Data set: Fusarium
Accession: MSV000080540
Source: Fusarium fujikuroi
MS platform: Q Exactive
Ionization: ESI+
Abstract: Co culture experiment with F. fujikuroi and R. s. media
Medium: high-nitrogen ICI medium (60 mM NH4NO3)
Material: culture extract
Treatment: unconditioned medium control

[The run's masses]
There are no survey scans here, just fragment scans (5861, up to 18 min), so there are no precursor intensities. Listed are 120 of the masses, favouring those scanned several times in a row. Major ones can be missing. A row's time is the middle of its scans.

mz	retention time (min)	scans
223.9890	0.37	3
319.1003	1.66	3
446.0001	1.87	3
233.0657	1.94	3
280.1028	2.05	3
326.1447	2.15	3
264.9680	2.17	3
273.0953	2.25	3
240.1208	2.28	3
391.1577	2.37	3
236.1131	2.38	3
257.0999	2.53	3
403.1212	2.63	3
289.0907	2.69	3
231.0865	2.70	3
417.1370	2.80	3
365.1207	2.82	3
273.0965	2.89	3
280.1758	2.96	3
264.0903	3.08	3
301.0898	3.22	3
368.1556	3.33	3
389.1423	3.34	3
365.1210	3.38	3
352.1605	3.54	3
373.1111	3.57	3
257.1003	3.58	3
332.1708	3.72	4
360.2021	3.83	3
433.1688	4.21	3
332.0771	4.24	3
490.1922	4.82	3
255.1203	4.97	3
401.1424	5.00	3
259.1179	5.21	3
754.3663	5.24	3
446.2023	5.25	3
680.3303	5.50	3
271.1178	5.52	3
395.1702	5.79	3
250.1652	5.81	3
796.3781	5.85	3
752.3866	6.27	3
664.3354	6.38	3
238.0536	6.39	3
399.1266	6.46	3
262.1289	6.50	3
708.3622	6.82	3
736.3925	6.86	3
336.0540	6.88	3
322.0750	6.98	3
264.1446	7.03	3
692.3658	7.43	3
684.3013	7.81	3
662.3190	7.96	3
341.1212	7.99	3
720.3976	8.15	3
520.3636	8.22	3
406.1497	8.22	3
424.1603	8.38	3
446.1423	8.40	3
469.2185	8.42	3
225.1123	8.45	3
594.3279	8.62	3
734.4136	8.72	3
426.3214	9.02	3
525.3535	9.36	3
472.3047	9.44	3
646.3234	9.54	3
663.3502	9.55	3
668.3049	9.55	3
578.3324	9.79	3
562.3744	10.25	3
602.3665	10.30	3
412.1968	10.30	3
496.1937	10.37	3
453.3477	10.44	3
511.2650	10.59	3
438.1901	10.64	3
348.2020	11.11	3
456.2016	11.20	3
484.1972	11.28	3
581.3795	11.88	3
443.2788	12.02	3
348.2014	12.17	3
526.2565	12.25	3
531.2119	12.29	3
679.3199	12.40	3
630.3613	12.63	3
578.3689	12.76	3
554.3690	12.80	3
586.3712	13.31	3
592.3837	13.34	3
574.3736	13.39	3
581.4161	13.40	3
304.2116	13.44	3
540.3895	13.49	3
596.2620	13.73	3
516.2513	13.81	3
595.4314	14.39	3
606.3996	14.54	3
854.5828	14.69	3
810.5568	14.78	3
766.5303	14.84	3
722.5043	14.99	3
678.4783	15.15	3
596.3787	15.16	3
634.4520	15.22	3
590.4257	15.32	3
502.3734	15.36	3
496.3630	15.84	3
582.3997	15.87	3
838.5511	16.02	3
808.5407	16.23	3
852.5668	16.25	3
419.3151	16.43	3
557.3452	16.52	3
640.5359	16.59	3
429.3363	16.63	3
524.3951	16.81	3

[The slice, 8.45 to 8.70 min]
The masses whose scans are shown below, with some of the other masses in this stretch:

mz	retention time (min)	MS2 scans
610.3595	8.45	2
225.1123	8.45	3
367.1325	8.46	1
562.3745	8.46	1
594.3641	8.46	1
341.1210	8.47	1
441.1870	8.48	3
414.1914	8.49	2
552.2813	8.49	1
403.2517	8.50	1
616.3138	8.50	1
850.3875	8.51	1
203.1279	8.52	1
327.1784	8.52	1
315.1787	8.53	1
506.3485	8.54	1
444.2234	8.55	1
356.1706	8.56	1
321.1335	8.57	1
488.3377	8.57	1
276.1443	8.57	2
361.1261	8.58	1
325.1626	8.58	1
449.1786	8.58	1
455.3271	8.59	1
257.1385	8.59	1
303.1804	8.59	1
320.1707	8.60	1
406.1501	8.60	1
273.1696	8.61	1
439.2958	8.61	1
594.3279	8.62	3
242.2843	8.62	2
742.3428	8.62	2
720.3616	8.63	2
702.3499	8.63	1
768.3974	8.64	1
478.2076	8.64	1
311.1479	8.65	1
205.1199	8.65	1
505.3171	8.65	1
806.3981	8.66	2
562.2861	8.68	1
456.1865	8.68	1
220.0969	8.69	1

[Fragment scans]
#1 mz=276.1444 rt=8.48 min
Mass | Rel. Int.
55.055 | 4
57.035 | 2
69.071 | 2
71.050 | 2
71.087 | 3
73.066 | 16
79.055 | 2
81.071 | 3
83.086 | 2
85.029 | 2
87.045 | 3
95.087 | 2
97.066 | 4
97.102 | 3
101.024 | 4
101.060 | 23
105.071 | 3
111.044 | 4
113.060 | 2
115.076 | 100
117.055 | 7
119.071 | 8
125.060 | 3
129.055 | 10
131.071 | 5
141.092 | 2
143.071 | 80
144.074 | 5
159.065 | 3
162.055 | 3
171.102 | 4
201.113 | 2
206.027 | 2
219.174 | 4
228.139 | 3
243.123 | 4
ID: Ion formula C12H22NO6+; adduct and structure open. This ion alone may not settle the call.
Peak assignments:
  171.102 C9H15O3+ loss of C3H7NO3
  131.071 C6H11O3+ loss of C6H11NO3
  129.055 C6H9O3+ loss of C6H13NO3
  119.071 C5H11O3+ loss of C7H11NO3
  117.055 C5H9O3+ loss of C7H13NO3
  115.076 C6H11O2+ loss of C6H11NO4
  101.060 C5H9O2+ loss of C7H13NO4
  101.024 C4H5O3+ loss of C8H17NO3
  97.066 C6H9O+ loss of C6H13NO5
  73.066 C4H9O+
  55.055 C4H7+

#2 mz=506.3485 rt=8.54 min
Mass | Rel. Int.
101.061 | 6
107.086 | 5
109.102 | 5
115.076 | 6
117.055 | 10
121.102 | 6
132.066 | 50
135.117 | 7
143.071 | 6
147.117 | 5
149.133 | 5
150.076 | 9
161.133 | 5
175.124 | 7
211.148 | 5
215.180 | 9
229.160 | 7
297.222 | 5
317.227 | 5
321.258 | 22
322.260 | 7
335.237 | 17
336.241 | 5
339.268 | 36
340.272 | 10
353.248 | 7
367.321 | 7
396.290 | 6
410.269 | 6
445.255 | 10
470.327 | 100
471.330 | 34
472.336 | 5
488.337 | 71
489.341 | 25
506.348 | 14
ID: Ion formula C29H48NO6+; adduct and structure open. Likely class: Steroids and steroid derivatives.
Peak assignments:
  506.348 precursor
  488.337 C29H46NO5+ loss of H2O
  470.327 C29H44NO4+ loss of 2 H2O
  410.269 C26H36NO3+
  396.290 C26H38NO2+
  367.321 C23H43O3+ loss of C6H5NO3
  339.268 C24H35O+ loss of C5H13NO5
  297.222 C21H29O+
  229.160 C16H21O+
  215.180 C16H23+
  211.148 C16H19+
  161.133 C12H17+
  150.076 C5H12NO4+
  149.133 C11H17+
  147.117 C11H15+
  135.117 C10H15+
  132.066 C5H10NO3+
  121.102 C9H13+
  117.055 C5H9O3+
  115.076 C6H11O2+
  109.102 C8H13+
  107.086 C8H11+
  101.061 C5H9O2+

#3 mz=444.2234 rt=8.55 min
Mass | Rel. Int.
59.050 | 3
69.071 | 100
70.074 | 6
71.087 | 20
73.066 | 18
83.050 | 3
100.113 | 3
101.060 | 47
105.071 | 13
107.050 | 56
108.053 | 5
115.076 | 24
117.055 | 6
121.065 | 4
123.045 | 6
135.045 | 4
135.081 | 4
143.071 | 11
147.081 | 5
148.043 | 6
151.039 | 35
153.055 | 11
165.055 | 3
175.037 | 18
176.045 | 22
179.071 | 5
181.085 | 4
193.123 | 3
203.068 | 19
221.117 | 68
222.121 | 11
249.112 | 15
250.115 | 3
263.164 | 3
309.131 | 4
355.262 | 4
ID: Likely formula C21H30O9 ([M+NH4]+, ion C21H34NO9+). This ion alone may not settle the call.
Peak assignments:
  249.112 C14H17O4+ loss of C7H17NO5
  221.117 C13H17O3+
  179.071 C10H11O3+
  153.055 C8H9O3+
  151.039 C8H7O3+
  147.081 C10H11O+
  135.045 C8H7O2+
  123.045 C7H7O2+
  121.065 C8H9O+
  117.055 C5H9O3+
  115.076 C6H11O2+
  107.050 C7H7O+
  105.071 C8H9+
  101.060 C5H9O2+
  73.066 C4H9O+
  71.087 C5H11+
  69.071 C5H9+

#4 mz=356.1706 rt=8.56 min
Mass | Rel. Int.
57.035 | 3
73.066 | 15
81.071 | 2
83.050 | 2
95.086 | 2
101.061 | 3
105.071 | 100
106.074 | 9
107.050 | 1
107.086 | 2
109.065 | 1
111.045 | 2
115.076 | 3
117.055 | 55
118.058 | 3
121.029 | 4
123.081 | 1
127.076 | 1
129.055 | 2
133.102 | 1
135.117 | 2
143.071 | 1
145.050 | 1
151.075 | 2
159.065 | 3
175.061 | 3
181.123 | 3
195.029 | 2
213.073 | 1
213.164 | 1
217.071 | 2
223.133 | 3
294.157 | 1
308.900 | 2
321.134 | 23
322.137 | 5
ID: Losses from the precursor: H2O + NH3 to 321.134. Ranked ion formulas (unconfirmed): C17H26NO7+ 0.53. Top candidate: [M+NH4]+ of C17H22O7. Assuming C17H26NO7+: assigned ions: 321.134 C17H21O6+, 117.055 C5H9O3+, 105.071 C8H9+, 73.066 C4H9O+. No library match.

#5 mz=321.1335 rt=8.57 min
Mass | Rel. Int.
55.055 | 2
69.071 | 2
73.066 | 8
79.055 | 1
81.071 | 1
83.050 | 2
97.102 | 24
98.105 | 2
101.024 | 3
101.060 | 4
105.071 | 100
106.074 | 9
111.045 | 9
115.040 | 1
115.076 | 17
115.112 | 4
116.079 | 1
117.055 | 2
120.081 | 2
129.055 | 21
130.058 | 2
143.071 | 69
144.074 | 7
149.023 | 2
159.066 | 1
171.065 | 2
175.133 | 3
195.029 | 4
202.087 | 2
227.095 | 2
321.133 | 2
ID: Likely formula C17H20O6 ([M+H]+, ion C17H21O6+).
Peak assignments:
  321.133 precursor
  129.055 C6H9O3+ loss of C11H12O3
  115.076 C6H11O2+
  111.045 C6H7O2+
  105.071 C8H9+
  101.060 C5H9O2+
  97.102 C7H13+
  73.066 C4H9O+

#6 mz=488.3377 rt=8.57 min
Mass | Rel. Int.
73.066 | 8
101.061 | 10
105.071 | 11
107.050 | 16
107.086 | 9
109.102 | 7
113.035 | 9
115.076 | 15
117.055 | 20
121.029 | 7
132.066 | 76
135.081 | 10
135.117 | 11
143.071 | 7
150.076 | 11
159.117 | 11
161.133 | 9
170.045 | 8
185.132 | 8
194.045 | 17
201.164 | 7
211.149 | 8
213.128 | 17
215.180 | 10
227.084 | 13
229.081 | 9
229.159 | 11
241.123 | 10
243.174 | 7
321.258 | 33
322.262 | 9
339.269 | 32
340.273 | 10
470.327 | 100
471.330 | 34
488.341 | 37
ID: Likely formula C29H49NO7 ([M+H-2H2O]+, ion C29H46NO5+).
Peak assignments:
  488.341 precursor
  470.327 C29H44NO4+ loss of H2O
  339.269 C24H35O+ loss of C5H11NO4
  321.258 C24H33+ loss of C5H13NO5
  243.174 C17H23O+
  241.123 C16H17O2+
  229.159 C16H21O+
  215.180 C16H23+
  213.128 C15H17O+
  211.149 C16H19+
  201.164 C15H21+
  194.045 C9H8NO4+
  185.132 C14H17+
  170.045 C7H8NO4+
  161.133 C12H17+
  159.117 C12H15+
  150.076 C5H12NO4+
  135.117 C10H15+
  135.081 C9H11O+
  132.066 C5H10NO3+
  121.029 C7H5O2+
  117.055 C5H9O3+
  115.076 C6H11O2+
  109.102 C8H13+
  107.086 C8H11+
  107.050 C7H7O+
  105.071 C8H9+
  101.061 C5H9O2+
  73.066 C4H9O+
Ranked candidates:
  CC(CCC(=O)NCC(=O)OCC(O)CO)C1CCC2C3CCC4CC(O)CCC4(C)C3CC(O)C12C as [M+H-2H2O]+ (in silico) (0.07)
  CC(CCC(=O)N1CC(O)CC1C(=O)O)C1CCC2C3C(O)CC4CC(O)CCC4(C)C3CCC12C as [M+H-H2O]+ (0.05)
  something else (0.88)

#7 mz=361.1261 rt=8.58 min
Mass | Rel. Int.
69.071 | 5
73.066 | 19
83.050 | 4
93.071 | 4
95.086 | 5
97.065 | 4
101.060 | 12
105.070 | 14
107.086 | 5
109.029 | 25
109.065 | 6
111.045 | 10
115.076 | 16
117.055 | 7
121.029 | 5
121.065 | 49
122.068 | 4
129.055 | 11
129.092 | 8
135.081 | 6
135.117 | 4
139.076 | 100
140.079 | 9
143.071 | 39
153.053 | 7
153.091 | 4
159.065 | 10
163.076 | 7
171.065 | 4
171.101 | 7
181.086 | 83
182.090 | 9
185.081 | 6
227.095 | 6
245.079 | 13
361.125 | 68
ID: Low-mass fragments fit 135.081 C9H11O+, 129.092 C7H13O2+, 129.055 C6H9O3+, 121.065 C8H9O+, 117.055 C5H9O3+, 115.076 C6H11O2+, 111.045 C6H7O2+, 109.065 C7H9O+, 109.029 C6H5O2+, 105.070 C8H9+, 101.060 C5H9O2+, 73.066 C4H9O+, 69.071 C5H9+. Ranked ion formulas (unconfirmed): C17H22NaO7+ 0.10. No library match.

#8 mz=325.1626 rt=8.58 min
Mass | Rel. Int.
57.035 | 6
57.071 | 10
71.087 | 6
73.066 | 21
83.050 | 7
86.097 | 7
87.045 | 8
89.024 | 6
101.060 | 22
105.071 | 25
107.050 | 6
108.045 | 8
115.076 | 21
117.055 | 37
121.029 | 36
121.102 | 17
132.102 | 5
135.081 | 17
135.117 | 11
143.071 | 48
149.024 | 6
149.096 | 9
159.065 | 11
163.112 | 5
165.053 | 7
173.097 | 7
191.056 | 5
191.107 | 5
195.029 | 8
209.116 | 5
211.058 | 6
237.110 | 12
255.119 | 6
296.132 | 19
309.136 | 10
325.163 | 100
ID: Low-mass fragments fit 163.112 C11H15O+, 149.096 C10H13O+, 135.117 C10H15+, 135.081 C9H11O+, 132.102 C6H14NO2+, 121.102 C9H13+, 117.055 C5H9O3+, 115.076 C6H11O2+, 108.045 C6H6NO+, 107.050 C7H7O+, 105.071 C8H9+, 101.060 C5H9O2+, 87.045 C4H7O2+, 86.097 C5H12N+, 83.050 C5H7O+, 73.066 C4H9O+. Formula: undetermined. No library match.

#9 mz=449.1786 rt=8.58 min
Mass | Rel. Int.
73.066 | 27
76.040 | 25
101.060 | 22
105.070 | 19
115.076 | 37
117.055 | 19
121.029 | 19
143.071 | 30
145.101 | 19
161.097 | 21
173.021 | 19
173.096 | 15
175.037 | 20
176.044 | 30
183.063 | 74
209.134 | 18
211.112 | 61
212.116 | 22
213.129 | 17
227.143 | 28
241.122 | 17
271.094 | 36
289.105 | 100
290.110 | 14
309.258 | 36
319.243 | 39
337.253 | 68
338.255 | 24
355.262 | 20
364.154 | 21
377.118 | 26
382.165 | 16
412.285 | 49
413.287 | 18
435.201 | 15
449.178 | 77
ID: Comes out with scan 3, and the two masses fit one molecule, C21H30O9, as [M+NH4]+ there and [M+Na]+ here. That would make the ion C21H30NaO9+.
Peak assignments:
  449.178 precursor
  382.165 C19H26O8+•
  364.154 C19H24O7+•
  289.105 C14H18NaO5+ loss of C7H12O4
  271.094 C14H16NaO4+ loss of C7H14O5
  241.122 C16H17O2+
  227.143 C16H19O+
  213.129 C15H17O+
  211.112 C15H15O+
  209.134 C16H17+
  183.063 C7H12NaO4+
  175.037 C8H8NaO3+
  173.096 C12H13O+
  173.021 C8H6NaO3+
  161.097 C11H13O+
  145.101 C11H13+
  121.029 C7H5O2+
  117.055 C5H9O3+
  115.076 C6H11O2+
  105.070 C8H9+
  101.060 C5H9O2+
  73.066 C4H9O+

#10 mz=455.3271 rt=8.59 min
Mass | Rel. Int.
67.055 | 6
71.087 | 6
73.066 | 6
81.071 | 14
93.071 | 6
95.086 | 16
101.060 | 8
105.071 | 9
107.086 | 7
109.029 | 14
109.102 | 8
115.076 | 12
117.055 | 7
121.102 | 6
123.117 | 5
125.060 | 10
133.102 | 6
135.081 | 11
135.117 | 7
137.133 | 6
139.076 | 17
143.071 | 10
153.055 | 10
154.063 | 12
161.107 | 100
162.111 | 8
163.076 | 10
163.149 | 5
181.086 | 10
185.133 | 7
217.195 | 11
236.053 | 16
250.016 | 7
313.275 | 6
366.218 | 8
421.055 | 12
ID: Low-mass fragments fit 163.149 C12H19+, 161.107 C10H13N2+, 153.055 C8H9O3+, 137.133 C10H17+, 135.117 C10H15+, 135.081 C9H11O+, 133.102 C10H13+, 125.060 C7H9O2+, 123.117 C9H15+, 121.102 C9H13+, 117.055 C5H9O3+, 115.076 C6H11O2+, 109.102 C8H13+, 109.029 C6H5O2+, 107.086 C8H11+, 105.071 C8H9+, 101.060 C5H9O2+, 95.086 C7H11+, 93.071 C7H9+, 81.071 C6H9+, 73.066 C4H9O+. Ranked ion formulas (unconfirmed): C28H43N2O3+ 0.38. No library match.

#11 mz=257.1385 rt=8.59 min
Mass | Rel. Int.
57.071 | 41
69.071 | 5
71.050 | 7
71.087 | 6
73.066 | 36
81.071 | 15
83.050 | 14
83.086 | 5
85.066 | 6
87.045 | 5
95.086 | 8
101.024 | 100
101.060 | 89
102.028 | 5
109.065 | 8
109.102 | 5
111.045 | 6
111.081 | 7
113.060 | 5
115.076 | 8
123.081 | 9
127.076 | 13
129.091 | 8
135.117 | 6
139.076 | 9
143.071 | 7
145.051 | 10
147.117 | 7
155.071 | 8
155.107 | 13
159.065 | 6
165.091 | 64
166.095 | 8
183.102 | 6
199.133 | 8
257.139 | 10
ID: Tentative composition C13H21O5+. The call may need more than this one scan.
Peak assignments:
  257.139 precursor
  199.133 C11H19O3+ loss of C2H2O2
  183.102 C10H15O3+ loss of C3H6O2
  165.091 C10H13O2+ loss of C3H8O3
  159.065 C7H11O4+ loss of C6H10O
  155.107 C9H15O2+ loss of C4H6O3
  155.071 C8H11O3+ loss of C5H10O2
  147.117 C11H15+ loss of C2H6O5
  139.076 C8H11O2+ loss of C5H10O3
  135.117 C10H15+ loss of C3H6O5
  129.091 C7H13O2+ loss of C6H8O3
  127.076 C7H11O2+ loss of C6H10O3
  123.081 C8H11O+ loss of C5H10O4
  115.076 C6H11O2+ loss of C7H10O3
  113.060 C6H9O2+ loss of C7H12O3
  111.081 C7H11O+ loss of C6H10O4
  111.045 C6H7O2+ loss of C7H14O3
  109.102 C8H13+ loss of C5H8O5
  109.065 C7H9O+ loss of C6H12O4
  101.060 C5H9O2+ loss of C8H12O3
  101.024 C4H5O3+ loss of C9H16O2
  95.086 C7H11+ loss of C6H10O5
  87.045 C4H7O2+ loss of C9H14O3
  85.066 C5H9O+ loss of C8H12O4
  83.086 C6H11+ loss of C7H10O5
  83.050 C5H7O+ loss of C8H14O4
  81.071 C6H9+ loss of C7H12O5
  73.066 C4H9O+ loss of C9H12O4
  71.087 C5H11+ loss of C8H10O5
  71.050 C4H7O+ loss of C9H14O4
  69.071 C5H9+ loss of C8H12O5
  57.071 C4H9+

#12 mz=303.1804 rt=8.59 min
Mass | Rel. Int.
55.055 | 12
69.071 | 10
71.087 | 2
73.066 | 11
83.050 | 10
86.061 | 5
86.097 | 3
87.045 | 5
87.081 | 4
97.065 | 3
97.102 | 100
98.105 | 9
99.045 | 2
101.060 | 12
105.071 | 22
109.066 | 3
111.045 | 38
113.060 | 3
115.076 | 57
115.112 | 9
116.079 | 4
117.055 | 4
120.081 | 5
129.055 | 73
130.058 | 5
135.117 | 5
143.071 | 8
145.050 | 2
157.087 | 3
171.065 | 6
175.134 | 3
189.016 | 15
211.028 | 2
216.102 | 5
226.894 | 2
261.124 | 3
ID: Tentative composition C15H27O6+.
Peak assignments:
  171.065 C8H11O4+ loss of C7H16O2
  135.117 C10H15+ loss of C5H12O6
  129.055 C6H9O3+ loss of C9H18O3
  117.055 C5H9O3+ loss of C10H18O3
  115.112 C7H15O+ loss of C8H12O5
  115.076 C6H11O2+ loss of C9H16O4
  111.045 C6H7O2+ loss of C9H20O4
  105.071 C8H9+
  101.060 C5H9O2+
  97.102 C7H13+
  87.081 C5H11O+
  87.045 C4H7O2+
  83.050 C5H7O+
  73.066 C4H9O+
  69.071 C5H9+
  55.055 C4H7+

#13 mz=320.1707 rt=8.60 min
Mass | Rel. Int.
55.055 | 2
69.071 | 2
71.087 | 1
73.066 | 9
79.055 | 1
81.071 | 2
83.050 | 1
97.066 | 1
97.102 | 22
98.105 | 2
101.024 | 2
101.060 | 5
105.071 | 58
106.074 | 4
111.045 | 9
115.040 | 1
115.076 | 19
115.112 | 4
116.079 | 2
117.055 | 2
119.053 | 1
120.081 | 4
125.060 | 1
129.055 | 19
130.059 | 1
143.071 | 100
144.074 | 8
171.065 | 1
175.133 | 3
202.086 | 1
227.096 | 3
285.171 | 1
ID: Likely formula C14H22O7 ([M+NH4]+, ion C14H26NO7+).
Peak assignments:
  129.055 C6H9O3+ loss of C8H17NO4
  115.076 C6H11O2+
  111.045 C6H7O2+
  105.071 C8H9+
  101.060 C5H9O2+
  97.102 C7H13+
  73.066 C4H9O+

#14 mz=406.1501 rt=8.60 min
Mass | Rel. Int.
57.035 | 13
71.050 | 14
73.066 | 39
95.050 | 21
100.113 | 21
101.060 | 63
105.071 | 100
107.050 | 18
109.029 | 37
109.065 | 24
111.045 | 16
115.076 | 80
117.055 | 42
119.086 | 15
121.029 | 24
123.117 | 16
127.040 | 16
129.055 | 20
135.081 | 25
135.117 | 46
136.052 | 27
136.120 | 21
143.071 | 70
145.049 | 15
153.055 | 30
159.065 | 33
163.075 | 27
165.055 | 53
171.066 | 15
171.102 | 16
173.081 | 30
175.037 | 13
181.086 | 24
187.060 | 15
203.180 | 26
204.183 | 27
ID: Ranked ion formulas (unconfirmed): C20H24NO8+ 0.78. Assuming C20H24NO8+: assigned product ions: 187.060 C8H11O5+, 181.086 C10H13O3+, 173.081 C8H13O4+, 171.102 C9H15O3+, 171.066 C8H11O4+, 165.055 C9H9O3+, 163.075 C10H11O2+, 159.065 C7H11O4+, 153.055 C8H9O3+, 145.049 C6H9O4+, 135.117 C10H15+, 135.081 C9H11O+, 129.055 C6H9O3+, 127.040 C6H7O3+, 123.117 C9H15+, 121.029 C7H5O2+, 119.086 C9H11+, 117.055 C5H9O3+, 115.076 C6H11O2+, 111.045 C6H7O2+, 109.065 C7H9O+, 109.029 C6H5O2+, 107.050 C7H7O+, 105.071 C8H9+, 101.060 C5H9O2+, 95.050 C6H7O+, 73.066 C4H9O+, 71.050 C4H7O+. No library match.

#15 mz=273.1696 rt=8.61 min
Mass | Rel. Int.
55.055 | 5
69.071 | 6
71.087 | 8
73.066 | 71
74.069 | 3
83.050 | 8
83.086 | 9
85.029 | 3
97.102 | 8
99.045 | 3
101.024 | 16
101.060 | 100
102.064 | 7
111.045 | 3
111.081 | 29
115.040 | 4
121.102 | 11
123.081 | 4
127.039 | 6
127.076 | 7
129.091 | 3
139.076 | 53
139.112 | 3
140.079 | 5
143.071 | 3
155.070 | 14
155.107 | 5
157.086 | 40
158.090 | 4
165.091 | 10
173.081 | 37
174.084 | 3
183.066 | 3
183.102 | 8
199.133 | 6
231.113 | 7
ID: Tentative composition C14H25O5+. This scan alone may not settle the call.
Peak assignments:
  199.133 C11H19O3+ loss of C3H6O2
  183.102 C10H15O3+ loss of C4H10O2
  173.081 C8H13O4+ loss of C6H12O
  157.086 C8H13O3+ loss of C6H12O2
  155.107 C9H15O2+ loss of C5H10O3
  155.070 C8H11O3+ loss of C6H14O2
  139.076 C8H11O2+ loss of C6H14O3
  127.076 C7H11O2+ loss of C7H14O3
  127.039 C6H7O3+ loss of C8H18O2
  121.102 C9H13+ loss of C5H12O5
  111.081 C7H11O+ loss of C7H14O4
  101.060 C5H9O2+ loss of C9H16O3
  101.024 C4H5O3+ loss of C10H20O2
  97.102 C7H13+ loss of C7H12O5
  83.086 C6H11+ loss of C8H14O5
  83.050 C5H7O+ loss of C9H18O4
  73.066 C4H9O+
  71.087 C5H11+
  69.071 C5H9+
  55.055 C4H7+

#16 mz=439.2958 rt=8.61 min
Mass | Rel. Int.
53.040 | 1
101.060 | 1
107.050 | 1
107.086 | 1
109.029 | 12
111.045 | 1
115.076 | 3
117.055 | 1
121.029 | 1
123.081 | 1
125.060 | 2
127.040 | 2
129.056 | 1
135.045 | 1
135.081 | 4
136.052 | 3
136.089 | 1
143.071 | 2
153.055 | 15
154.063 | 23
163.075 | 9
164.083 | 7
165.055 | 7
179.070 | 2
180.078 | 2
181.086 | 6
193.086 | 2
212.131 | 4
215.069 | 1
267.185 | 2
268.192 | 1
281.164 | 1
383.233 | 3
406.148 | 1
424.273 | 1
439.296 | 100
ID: [M+H]+ of C27H38N2O3; best candidate, uncertain: Veledimex, CCCC(N(NC(=O)c1cccc(OC)c1CC)C(=O)c1cc(C)cc(C)c1)C(C)(C)C.
Peak assignments:
  439.296 precursor
  383.233 C23H31N2O3+ loss of C4H8
  268.192 C15H26NO3+ loss of C12H13N
  267.185 C18H23N2+ loss of C9H16O3
  212.131 C14H16N2+•
  193.086 C11H13O3+
  181.086 C10H13O3+
  179.070 C10H11O3+
  165.055 C9H9O3+
  164.083 C10H12O2+•
  163.075 C10H11O2+
  154.063 C8H10O3+•
  153.055 C8H9O3+
  136.052 C8H8O2+•
  135.081 C9H11O+
  135.045 C8H7O2+
  129.056 C6H9O3+
  127.040 C6H7O3+
  125.060 C7H9O2+
  123.081 C8H11O+
  121.029 C7H5O2+
  117.055 C5H9O3+
  115.076 C6H11O2+
  111.045 C6H7O2+
  109.029 C6H5O2+
  107.086 C8H11+
  107.050 C7H7O+
  101.060 C5H9O2+
  53.040 C4H5+

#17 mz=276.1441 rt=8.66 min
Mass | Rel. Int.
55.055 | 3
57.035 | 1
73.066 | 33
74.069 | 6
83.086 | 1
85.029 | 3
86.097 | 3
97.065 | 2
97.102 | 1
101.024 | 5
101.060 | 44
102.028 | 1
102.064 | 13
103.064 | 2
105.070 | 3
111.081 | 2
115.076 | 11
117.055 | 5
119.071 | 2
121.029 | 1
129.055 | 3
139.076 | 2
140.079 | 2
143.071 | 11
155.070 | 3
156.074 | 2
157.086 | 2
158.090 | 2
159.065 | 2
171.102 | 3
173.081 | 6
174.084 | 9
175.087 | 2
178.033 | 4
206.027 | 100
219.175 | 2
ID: Tentative composition C12H22NO6+. This scan alone may not settle the call. Much of the strong signal is not assigned to this ion.

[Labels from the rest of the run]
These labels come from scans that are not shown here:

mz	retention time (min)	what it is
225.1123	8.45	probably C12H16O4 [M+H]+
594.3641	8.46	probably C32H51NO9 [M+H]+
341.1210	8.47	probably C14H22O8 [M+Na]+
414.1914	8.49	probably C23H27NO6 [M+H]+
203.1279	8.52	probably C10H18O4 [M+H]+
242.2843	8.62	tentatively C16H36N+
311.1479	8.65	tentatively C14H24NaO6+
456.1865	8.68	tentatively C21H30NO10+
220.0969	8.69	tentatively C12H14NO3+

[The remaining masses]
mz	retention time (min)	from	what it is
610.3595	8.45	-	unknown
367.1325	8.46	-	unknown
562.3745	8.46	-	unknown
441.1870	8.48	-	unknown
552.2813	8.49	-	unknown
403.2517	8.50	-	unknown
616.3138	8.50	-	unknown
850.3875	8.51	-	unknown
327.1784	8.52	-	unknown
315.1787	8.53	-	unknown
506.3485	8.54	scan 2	C29H48NO6+
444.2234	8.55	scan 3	probably C21H30O9 [M+NH4]+
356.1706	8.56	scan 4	unknown
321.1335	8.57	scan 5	probably C17H20O6 [M+H]+
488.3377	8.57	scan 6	probably C29H49NO7 [M+H-2H2O]+
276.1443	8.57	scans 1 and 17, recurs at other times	probably C12H22NO6+ (perhaps background, or a peak's tail)
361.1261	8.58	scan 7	unknown
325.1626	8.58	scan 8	unknown
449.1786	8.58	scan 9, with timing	probably [M+Na]+ of the molecule that gives 444.2234 (C21H30O9)
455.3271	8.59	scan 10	unknown
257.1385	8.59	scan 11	tentatively C13H21O5+
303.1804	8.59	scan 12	tentatively C15H27O6+
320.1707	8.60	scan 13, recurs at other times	probably C14H22O7 [M+NH4]+ (perhaps background, or a peak's tail)
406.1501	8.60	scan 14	unknown
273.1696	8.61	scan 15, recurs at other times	tentatively C14H25O5+ (perhaps background, or a peak's tail)
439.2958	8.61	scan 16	tentatively Veledimex, C27H38N2O3 [M+H]+
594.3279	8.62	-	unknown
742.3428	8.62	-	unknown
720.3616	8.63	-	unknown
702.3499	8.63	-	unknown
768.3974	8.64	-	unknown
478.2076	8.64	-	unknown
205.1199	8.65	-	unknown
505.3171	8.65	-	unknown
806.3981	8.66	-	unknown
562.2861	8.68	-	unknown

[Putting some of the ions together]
- At 8.55 min, 2 masses probably come from one molecule, C21H30O9: 444.2234 [M+NH4]+ and 449.1786 [M+Na]+.